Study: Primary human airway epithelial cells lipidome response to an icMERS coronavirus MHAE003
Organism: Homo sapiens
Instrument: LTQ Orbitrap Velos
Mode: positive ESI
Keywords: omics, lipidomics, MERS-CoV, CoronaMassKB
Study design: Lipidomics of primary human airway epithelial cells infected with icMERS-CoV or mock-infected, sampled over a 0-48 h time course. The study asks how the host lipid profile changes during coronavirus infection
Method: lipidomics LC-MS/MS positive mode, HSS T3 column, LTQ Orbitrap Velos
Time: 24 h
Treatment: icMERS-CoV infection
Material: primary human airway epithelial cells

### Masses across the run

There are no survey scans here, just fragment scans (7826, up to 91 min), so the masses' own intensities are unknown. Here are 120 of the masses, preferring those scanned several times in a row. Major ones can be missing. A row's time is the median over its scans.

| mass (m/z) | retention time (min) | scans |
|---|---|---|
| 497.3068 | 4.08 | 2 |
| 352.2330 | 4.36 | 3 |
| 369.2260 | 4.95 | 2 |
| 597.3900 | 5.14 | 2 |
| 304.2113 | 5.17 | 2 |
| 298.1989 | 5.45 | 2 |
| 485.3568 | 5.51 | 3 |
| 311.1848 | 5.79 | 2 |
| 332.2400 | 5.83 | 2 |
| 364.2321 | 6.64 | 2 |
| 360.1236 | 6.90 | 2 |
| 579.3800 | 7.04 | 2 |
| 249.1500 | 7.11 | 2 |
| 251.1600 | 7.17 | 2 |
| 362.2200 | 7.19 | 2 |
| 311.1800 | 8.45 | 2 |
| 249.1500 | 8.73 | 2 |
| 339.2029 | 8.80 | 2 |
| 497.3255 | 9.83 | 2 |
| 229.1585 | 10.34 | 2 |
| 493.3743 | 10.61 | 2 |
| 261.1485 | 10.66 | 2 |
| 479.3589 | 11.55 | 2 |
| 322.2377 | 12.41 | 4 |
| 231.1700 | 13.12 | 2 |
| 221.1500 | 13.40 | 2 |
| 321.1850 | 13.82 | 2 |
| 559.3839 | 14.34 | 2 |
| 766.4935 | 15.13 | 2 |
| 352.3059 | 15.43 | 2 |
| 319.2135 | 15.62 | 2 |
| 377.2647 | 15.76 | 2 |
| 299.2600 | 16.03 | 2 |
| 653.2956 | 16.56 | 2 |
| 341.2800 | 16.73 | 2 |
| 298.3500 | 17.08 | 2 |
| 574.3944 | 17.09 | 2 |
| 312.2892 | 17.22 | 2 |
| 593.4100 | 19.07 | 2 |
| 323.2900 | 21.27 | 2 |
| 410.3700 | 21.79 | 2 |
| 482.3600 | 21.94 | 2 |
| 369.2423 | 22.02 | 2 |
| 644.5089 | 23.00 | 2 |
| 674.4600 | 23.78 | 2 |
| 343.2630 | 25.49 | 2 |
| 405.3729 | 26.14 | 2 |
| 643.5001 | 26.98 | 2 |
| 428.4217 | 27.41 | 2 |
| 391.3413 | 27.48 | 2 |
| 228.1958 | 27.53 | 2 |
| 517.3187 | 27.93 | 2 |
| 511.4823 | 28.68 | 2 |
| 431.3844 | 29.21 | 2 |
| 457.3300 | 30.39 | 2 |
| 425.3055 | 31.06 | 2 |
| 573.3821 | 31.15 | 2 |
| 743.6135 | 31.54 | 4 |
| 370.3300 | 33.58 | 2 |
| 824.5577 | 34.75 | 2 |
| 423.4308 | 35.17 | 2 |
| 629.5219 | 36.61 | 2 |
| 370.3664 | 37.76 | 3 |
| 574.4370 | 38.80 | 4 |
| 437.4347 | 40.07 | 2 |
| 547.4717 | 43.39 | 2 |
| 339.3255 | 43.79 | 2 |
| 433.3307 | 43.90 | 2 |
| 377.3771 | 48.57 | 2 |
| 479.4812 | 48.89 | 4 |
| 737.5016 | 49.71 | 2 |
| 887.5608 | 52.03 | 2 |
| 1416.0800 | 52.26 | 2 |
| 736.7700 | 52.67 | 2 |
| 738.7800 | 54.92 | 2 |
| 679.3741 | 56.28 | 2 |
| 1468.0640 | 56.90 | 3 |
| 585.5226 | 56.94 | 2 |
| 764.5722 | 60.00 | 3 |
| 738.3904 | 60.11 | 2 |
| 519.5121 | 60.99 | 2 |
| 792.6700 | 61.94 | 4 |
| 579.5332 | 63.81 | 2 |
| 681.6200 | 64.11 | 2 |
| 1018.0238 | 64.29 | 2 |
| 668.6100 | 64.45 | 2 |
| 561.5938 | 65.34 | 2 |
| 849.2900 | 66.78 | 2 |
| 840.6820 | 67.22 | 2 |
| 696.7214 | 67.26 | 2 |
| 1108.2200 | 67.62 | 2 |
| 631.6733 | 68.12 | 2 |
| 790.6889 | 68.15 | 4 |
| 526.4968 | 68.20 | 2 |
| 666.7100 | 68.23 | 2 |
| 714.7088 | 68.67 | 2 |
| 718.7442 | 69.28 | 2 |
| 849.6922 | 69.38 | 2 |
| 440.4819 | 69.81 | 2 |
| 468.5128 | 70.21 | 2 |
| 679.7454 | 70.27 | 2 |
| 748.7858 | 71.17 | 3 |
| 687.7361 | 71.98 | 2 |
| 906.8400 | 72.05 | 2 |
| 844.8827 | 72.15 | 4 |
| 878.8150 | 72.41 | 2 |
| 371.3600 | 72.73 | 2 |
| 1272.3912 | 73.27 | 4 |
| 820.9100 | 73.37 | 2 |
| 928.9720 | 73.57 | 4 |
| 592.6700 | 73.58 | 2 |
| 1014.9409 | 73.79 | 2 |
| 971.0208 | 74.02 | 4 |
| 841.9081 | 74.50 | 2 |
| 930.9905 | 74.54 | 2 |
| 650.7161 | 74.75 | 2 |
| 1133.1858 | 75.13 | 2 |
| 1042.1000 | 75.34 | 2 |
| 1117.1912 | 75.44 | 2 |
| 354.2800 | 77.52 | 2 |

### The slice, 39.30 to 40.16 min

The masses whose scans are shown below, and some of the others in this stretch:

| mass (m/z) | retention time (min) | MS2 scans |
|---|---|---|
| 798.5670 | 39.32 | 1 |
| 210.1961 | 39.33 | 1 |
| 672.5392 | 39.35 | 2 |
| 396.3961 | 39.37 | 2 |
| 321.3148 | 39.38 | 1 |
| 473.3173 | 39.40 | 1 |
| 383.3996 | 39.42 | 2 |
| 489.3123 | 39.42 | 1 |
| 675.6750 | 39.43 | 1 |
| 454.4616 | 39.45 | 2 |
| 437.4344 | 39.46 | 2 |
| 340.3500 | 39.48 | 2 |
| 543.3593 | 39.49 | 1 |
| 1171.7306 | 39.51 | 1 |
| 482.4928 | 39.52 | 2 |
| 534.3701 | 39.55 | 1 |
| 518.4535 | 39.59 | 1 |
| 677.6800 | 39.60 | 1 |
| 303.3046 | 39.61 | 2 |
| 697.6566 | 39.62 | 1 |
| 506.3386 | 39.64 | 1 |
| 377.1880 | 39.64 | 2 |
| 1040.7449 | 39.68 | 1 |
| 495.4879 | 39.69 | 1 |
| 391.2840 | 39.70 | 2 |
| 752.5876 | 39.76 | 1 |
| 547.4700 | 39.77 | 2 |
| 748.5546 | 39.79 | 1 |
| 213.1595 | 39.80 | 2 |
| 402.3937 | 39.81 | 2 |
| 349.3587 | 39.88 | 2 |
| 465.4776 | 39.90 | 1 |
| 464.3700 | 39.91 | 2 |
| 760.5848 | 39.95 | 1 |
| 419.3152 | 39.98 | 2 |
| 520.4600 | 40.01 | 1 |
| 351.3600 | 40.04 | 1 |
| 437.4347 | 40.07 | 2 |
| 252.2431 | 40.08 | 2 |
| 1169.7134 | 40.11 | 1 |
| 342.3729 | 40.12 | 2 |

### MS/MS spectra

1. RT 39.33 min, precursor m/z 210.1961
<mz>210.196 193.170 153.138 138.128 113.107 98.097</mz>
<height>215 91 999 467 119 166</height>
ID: Ion C12H24N3+, likely [M+H]+ of C12H23N3; structure open. Estimated probability 0.85.
Annotated peaks:
- 98.097 C6H12N+ loss of C6H12N2
- 113.107 C6H13N2+ loss of C6H11N
- 138.128 C9H16N+ loss of C3H8N2
- 153.138 C9H17N2+ loss of C3H7N
- 193.170 C12H21N2+ loss of NH3
- 210.196 C12H24N3+ precursor

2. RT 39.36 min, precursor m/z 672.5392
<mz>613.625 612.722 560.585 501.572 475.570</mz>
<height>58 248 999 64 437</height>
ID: Likely inorganic or metal-containing ion. This scan alone may not settle the call. Estimated probability 0.76.

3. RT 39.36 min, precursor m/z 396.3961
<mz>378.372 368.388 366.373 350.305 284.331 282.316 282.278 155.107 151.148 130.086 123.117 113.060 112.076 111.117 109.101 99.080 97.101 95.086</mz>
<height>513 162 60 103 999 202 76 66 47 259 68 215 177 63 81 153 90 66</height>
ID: Low-mass fragments fit 155.107 C9H15O2+, 123.117 C9H15+, 111.117 C8H15+, 109.101 C8H13+, 97.101 C7H13+, 95.086 C7H11+.

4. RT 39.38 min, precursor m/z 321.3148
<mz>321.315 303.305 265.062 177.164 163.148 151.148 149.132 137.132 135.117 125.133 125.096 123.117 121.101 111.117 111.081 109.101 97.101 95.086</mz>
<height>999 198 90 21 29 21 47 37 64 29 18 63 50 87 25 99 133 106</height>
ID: Level 3: related to the [M+H-H2O]+ ion of Lactobacillic acid, CCCCCCC1CC1CCCCCCCCCC(=O)O, with +C3H6 (+42.0470 Da). That gives C22H41O+.
Annotated peaks:
- 95.086 C7H11+
- 97.101 C7H13+
- 109.101 C8H13+
- 111.081 C7H11O+
- 111.117 C8H15+
- 121.101 C9H13+
- 123.117 C9H15+ loss of C13H26O
- 125.096 C8H13O+ loss of C14H28
- 125.133 C9H17+ loss of C13H24O
- 135.117 C10H15+ loss of C12H26O
- 137.132 C10H17+ loss of C12H24O
- 149.132 C11H17+ loss of C11H24O
- 151.148 C11H19+ loss of C11H22O
- 163.148 C12H19+ loss of C10H22O
- 177.164 C13H21+ loss of C9H20O
- 303.305 C22H39+ loss of H2O
- 321.315 C22H41O+ precursor

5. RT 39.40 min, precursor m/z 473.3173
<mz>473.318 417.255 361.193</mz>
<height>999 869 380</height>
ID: Ion C29H46O3P+, likely [M+H]+ of C29H45O3P; structure open. Estimated probability 0.70. Likely class: Benzene and substituted derivatives.
Annotated peaks:
- 361.193 C21H30O3P+ loss of C8H16
- 417.255 C25H38O3P+ loss of C4H8
- 473.318 C29H46O3P+ precursor

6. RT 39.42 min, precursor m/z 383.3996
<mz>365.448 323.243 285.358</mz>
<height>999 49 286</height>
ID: Ion formula C24H51N2O+; adduct and structure open. This scan alone may not settle the call. Much of the strong signal is not assigned to this ion.

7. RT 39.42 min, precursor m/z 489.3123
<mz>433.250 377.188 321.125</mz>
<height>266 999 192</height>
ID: Ion C29H46O4P+, likely [M+H]+ of C29H45O4P; structure open. Estimated probability 0.92.
Possible structures for C29H45O4P [M+H]+ (probability):
- bis(2,4-ditert-butylphenyl) methyl phosphate, COP(=O)(Oc1ccc(C(C)(C)C)cc1C(C)(C)C)Oc1ccc(C(C)(C)C)cc1C(C)(C)C: 31%
- something else: 69%
Annotated peaks:
- 321.125 C17H22O4P+ loss of C12H24
- 377.188 C21H30O4P+ loss of C8H16
- 433.250 C25H38O4P+ loss of C4H8

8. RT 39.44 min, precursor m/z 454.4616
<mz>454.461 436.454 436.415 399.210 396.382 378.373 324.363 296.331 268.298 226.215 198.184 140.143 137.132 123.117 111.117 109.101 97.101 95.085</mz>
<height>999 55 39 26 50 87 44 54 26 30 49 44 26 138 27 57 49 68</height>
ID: Ion formula C29H60NO2+; adduct and structure open. Estimated probability 0.98.
Annotated peaks:
- 95.085 C7H11+
- 97.101 C7H13+
- 109.101 C8H13+
- 111.117 C8H15+
- 123.117 C9H15+
- 137.132 C10H17+
- 140.143 C9H18N+
- 198.184 C12H24NO+
- 226.215 C14H28NO+
- 296.331 C20H42N+ loss of C9H18O2
- 324.363 C22H46N+ loss of C7H14O2
- 396.382 C25H50NO2+ loss of C4H10
- 436.454 C29H58NO+ loss of H2O
- 454.461 C29H60NO2+ precursor

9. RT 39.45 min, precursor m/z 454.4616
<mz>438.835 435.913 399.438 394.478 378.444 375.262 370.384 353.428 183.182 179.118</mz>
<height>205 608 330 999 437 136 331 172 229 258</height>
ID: Ion formula C29H60NO2+; adduct and structure open. This scan alone may not settle the call.

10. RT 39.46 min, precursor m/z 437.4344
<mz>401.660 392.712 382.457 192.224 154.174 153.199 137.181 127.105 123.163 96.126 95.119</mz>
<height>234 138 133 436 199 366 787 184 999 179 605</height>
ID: Ion formula probably C29H57O2+. This scan alone may not settle the call. Much of the strong signal is not assigned to this ion.

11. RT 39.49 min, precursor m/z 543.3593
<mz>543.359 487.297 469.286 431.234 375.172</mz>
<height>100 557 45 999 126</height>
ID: Ion C33H52O4P+, likely [M+H]+ of C33H51O4P; structure open. Estimated probability 0.91.
Possible structures for C33H51O4P [M+H]+ (probability):
- CCC(C)OP1(=O)Oc2c(cc(C(C)(C)C)cc2C(C)(C)C)Cc2cc(C(C)(C)C)cc(C(C)(C)C)c2O1: 14%
- something else: 86%
Annotated peaks:
- 375.172 C21H28O4P+ loss of C12H24
- 431.234 C25H36O4P+ loss of C8H16
- 469.286 C29H42O3P+ loss of C4H10O
- 487.297 C29H44O4P+ loss of C4H8
- 543.359 C33H52O4P+ precursor

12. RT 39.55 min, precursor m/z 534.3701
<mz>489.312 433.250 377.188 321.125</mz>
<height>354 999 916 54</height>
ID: Candidate ion formulas, none certain: C31H53NO4P+ 0.29. Neutral losses: C2H7N to 489.312.

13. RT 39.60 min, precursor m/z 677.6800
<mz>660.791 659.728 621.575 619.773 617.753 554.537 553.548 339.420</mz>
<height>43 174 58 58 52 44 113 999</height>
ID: Likely inorganic or metal-containing ion. Estimated probability 0.65.

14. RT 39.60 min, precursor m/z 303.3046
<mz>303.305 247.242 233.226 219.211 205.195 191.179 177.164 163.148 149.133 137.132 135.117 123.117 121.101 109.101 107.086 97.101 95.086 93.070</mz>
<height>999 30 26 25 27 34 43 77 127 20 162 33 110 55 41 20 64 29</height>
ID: Ion formula C22H39+; adduct and structure open. Estimated probability 1.00.
Possible structures for C22H38 [M+H]+ (probability):
- CCC=CCC=CCC=CCC=CCCCCCCCCC (in silico): 11%
- something else: 89%
Annotated peaks:
- 93.070 C7H9+
- 95.086 C7H11+
- 97.101 C7H13+
- 107.086 C8H11+ loss of C14H28
- 109.101 C8H13+ loss of C14H26
- 121.101 C9H13+ loss of C13H26
- 123.117 C9H15+ loss of C13H24
- 135.117 C10H15+ loss of C12H24
- 137.132 C10H17+ loss of C12H22
- 149.133 C11H17+ loss of C11H22
- 163.148 C12H19+ loss of C10H20
- 177.164 C13H21+ loss of C9H18
- 191.179 C14H23+ loss of C8H16
- 205.195 C15H25+ loss of C7H14
- 219.211 C16H27+ loss of C6H12
- 233.226 C17H29+ loss of C5H10
- 247.242 C18H31+ loss of C4H8
- 303.305 C22H39+ precursor

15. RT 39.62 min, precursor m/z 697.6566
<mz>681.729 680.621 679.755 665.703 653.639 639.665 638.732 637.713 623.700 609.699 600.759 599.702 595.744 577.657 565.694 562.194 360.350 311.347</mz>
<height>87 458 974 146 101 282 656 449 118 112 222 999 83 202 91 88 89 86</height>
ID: Likely inorganic or metal-containing ion. Estimated probability 0.65.

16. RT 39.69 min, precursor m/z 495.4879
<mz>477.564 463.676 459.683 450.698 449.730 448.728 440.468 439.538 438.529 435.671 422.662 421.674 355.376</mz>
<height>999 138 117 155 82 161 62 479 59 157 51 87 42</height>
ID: Ion formula probably C31H63N2O2+. This scan alone may not settle the call. Much of the strong signal is not assigned to this ion.

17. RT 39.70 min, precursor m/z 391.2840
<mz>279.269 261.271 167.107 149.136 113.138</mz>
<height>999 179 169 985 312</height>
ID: Ion formula probably C24H39O4+. Much of the strong signal is not assigned to this ion.

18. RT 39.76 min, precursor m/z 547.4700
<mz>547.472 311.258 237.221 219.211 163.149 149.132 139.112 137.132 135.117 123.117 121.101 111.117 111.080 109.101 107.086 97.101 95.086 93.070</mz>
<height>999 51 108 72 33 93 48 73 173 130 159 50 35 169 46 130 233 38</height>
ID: Ion C35H63O4+, likely [M+H-H2O]+ of C35H64O5; structure open. Estimated probability 0.92. Likely class: Glycerolipids.
Annotated peaks:
- 93.070 C7H9+
- 95.086 C7H11+
- 97.101 C7H13+
- 107.086 C8H11+
- 109.101 C8H13+
- 111.080 C7H11O+
- 111.117 C8H15+
- 121.101 C9H13+
- 123.117 C9H15+
- 135.117 C10H15+
- 137.132 C10H17+
- 139.112 C9H15O+
- 149.132 C11H17+
- 163.149 C12H19+
- 219.211 C16H27+
- 237.221 C16H29O+
- 311.258 C19H35O3+
- 547.472 C35H63O4+ precursor

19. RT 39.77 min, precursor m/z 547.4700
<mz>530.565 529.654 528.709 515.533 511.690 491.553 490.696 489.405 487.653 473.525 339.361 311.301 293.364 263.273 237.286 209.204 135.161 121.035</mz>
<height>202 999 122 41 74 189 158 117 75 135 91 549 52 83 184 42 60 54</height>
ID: Ion formula C35H63O4+; adduct and structure open. This scan alone may not settle the call. Much of the strong signal is not assigned to this ion.

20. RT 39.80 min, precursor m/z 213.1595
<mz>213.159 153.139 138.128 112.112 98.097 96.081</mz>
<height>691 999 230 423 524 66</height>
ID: Ion C11H21N2O2+, likely [M+H]+ of C11H20N2O2; structure open. Estimated probability 0.90.
Annotated peaks:
- 96.081 C6H10N+ loss of C5H11NO2
- 98.097 C6H12N+ loss of C5H9NO2
- 112.112 C7H14N+ loss of C4H7NO2
- 138.128 C9H16N+ loss of C2H5NO2
- 153.139 C9H17N2+ loss of C2H4O2
- 213.159 C11H21N2O2+ precursor

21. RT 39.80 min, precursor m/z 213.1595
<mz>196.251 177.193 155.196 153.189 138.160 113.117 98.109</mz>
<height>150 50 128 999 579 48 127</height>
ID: Ion formula probably C11H21N2O2+. Much of the strong signal is not assigned to this ion.

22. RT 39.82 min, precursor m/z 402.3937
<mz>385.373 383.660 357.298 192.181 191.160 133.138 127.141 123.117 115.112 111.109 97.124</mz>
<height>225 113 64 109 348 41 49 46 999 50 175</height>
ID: Ion formula probably C24H52NO3+. Estimated probability 0.71.
Annotated peaks:
- 115.112 C7H15O+
- 123.117 C9H15+

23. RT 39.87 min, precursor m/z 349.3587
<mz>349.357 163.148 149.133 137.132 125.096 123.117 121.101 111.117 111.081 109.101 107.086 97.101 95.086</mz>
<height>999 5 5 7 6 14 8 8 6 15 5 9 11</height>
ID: Ion formula probably C23H45N2+. Estimated probability 0.73.
Annotated peaks:
- 95.086 C7H11+
- 97.101 C7H13+
- 107.086 C8H11+
- 109.101 C8H13+
- 111.117 C8H15+
- 121.101 C9H13+
- 123.117 C9H15+
- 137.132 C10H17+
- 149.133 C11H17+
- 163.148 C12H19+ loss of C11H26N2
- 349.357 C23H45N2+ precursor

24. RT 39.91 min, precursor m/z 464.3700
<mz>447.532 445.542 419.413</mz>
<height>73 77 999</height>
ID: Ion formula probably C28H50NO4+. This scan alone may not settle the call. Much of the strong signal is not assigned to this ion.

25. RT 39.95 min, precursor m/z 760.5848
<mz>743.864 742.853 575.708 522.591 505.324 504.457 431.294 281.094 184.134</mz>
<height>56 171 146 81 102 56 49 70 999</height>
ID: Ion formula probably C42H83NO8P+. Estimated probability 0.74. Likely class: Glycerophospholipids.
Annotated peaks:
- 184.134 C10H18NO2+
- 281.094 C14H18O4P+
- 431.294 C23H44O5P+
- 504.457 C29H63NO3P+

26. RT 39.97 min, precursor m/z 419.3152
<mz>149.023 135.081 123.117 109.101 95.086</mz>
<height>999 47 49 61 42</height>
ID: Ion formula C26H43O4+; adduct and structure open. Estimated probability 0.98. Likely class: Benzene and substituted derivatives.
Possible structures for C26H42O4 [M+H]+ (probability):
- Diisononyl phthalate, CC(C)CCCCCCOC(=O)c1ccccc1C(=O)OCCCCCCC(C)C: 10%
- Octyl decyl phthalate, CCCCCCCCCCOC(=O)c1ccccc1C(=O)OCCCCCCCC: 6%
- Dinonyl phthalate, CCCCCCCCCOC(=O)c1ccccc1C(=O)OCCCCCCCCC: 6%
- bis(2-ethylheptyl) benzene-1,2-dicarboxylate, CCCCCC(CC)COC(=O)c1ccccc1C(=O)OCC(CC)CCCCC: 4%
- something else: 74%
Annotated peaks:
- 95.086 C7H11+
- 109.101 C8H13+
- 123.117 C9H15+
- 135.081 C9H11O+
- 149.023 C8H5O3+

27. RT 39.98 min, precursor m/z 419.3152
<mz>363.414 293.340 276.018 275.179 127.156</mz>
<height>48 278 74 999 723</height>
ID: Ion formula probably C26H43O4+. This scan alone may not settle the call. Much of the strong signal is not assigned to this ion.

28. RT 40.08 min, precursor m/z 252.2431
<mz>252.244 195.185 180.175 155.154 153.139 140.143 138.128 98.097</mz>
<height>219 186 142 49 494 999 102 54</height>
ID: Ion C15H30N3+, likely [M+H]+ of C15H29N3; structure open. Estimated probability 0.98.
Annotated peaks:
- 98.097 C6H12N+ loss of C9H18N2
- 138.128 C9H16N+ loss of C6H14N2
- 140.143 C9H18N+ loss of C6H12N2
- 153.139 C9H17N2+ loss of C6H13N
- 155.154 C9H19N2+ loss of C6H11N
- 180.175 C12H22N+ loss of C3H8N2
- 195.185 C12H23N2+ loss of C3H7N
- 252.244 C15H30N3+ precursor

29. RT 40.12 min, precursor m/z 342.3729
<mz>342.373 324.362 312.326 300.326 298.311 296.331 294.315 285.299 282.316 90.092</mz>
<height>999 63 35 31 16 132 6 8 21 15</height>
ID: Ion C22H48NO+, likely [M+H]+ of C22H47NO; structure open. Estimated probability 0.71.
Possible structures for C22H47NO [M+H]+ (probability):
- 3-[methyl(octadecyl)amino]propan-1-ol, CCCCCCCCCCCCCCCCCCN(C)CCCO: 12%
- something else: 88%
Annotated peaks:
- 90.092 C4H12NO+
- 282.316 C19H40N+ loss of C3H8O
- 294.315 C20H40N+
- 296.331 C20H42N+ loss of C2H6O
- 298.311 C19H40NO+ loss of C3H8
- 300.326 C19H42NO+ loss of C3H6
- 312.326 C20H42NO+ loss of C2H6
- 324.362 C22H46N+ loss of H2O
- 342.373 C22H48NO+ precursor

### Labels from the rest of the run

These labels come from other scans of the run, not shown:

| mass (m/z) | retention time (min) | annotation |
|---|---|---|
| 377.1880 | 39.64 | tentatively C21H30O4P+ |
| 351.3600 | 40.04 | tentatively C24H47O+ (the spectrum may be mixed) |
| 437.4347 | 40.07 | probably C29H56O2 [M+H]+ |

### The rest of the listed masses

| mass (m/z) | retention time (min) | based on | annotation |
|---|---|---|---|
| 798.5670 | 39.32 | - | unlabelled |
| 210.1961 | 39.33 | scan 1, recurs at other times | probably C12H23N3 [M+H]+ (perhaps background, or a peak's tail) |
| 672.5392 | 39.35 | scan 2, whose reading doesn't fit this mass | unlabelled |
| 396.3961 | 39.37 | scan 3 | unlabelled |
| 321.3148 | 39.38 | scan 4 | C22H41O+ |
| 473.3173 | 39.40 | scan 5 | probably C29H45O3P [M+H]+ |
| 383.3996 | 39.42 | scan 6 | probably C24H51N2O+ (the spectrum may be mixed) |
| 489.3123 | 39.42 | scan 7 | probably C29H45O4P [M+H]+ |
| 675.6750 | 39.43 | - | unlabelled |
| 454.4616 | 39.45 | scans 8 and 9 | C29H60NO2+ |
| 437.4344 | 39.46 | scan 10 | tentatively C29H57O2+ (the spectrum may be mixed) |
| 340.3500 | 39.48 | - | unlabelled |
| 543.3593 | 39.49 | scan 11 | probably C33H51O4P [M+H]+ |
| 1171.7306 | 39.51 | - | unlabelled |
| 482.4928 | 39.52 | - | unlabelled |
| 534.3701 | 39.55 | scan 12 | unlabelled |
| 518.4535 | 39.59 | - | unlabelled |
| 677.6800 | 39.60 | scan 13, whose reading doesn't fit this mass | unlabelled |
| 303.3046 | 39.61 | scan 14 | C22H39+ |
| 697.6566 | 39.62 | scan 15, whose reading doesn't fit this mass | unlabelled |
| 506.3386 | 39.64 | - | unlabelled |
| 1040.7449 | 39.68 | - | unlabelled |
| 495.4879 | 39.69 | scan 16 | tentatively C31H63N2O2+ (the spectrum may be mixed) |
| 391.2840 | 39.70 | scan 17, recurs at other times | tentatively C24H39O4+ (the spectrum may be mixed) (perhaps background, or a peak's tail) |
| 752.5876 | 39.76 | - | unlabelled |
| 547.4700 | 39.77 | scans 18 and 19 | probably C35H64O5 [M+H-H2O]+ |
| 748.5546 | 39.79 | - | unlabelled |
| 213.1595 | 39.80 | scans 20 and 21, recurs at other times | probably C11H20N2O2 [M+H]+ (perhaps background, or a peak's tail) |
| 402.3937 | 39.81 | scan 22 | tentatively C24H52NO3+ |
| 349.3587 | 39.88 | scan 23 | tentatively C23H45N2+ |
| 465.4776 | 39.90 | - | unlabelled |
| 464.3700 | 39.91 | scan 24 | tentatively C28H50NO4+ (the spectrum may be mixed) |
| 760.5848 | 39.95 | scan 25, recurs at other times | tentatively C42H83NO8P+ (perhaps background, or a peak's tail) |
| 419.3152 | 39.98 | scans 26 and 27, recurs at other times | C26H43O4+ (perhaps background, or a peak's tail) |
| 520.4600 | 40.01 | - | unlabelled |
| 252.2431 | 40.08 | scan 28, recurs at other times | probably C15H29N3 [M+H]+ (perhaps background, or a peak's tail) |
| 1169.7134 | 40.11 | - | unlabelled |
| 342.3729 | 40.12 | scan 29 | probably C22H47NO [M+H]+ |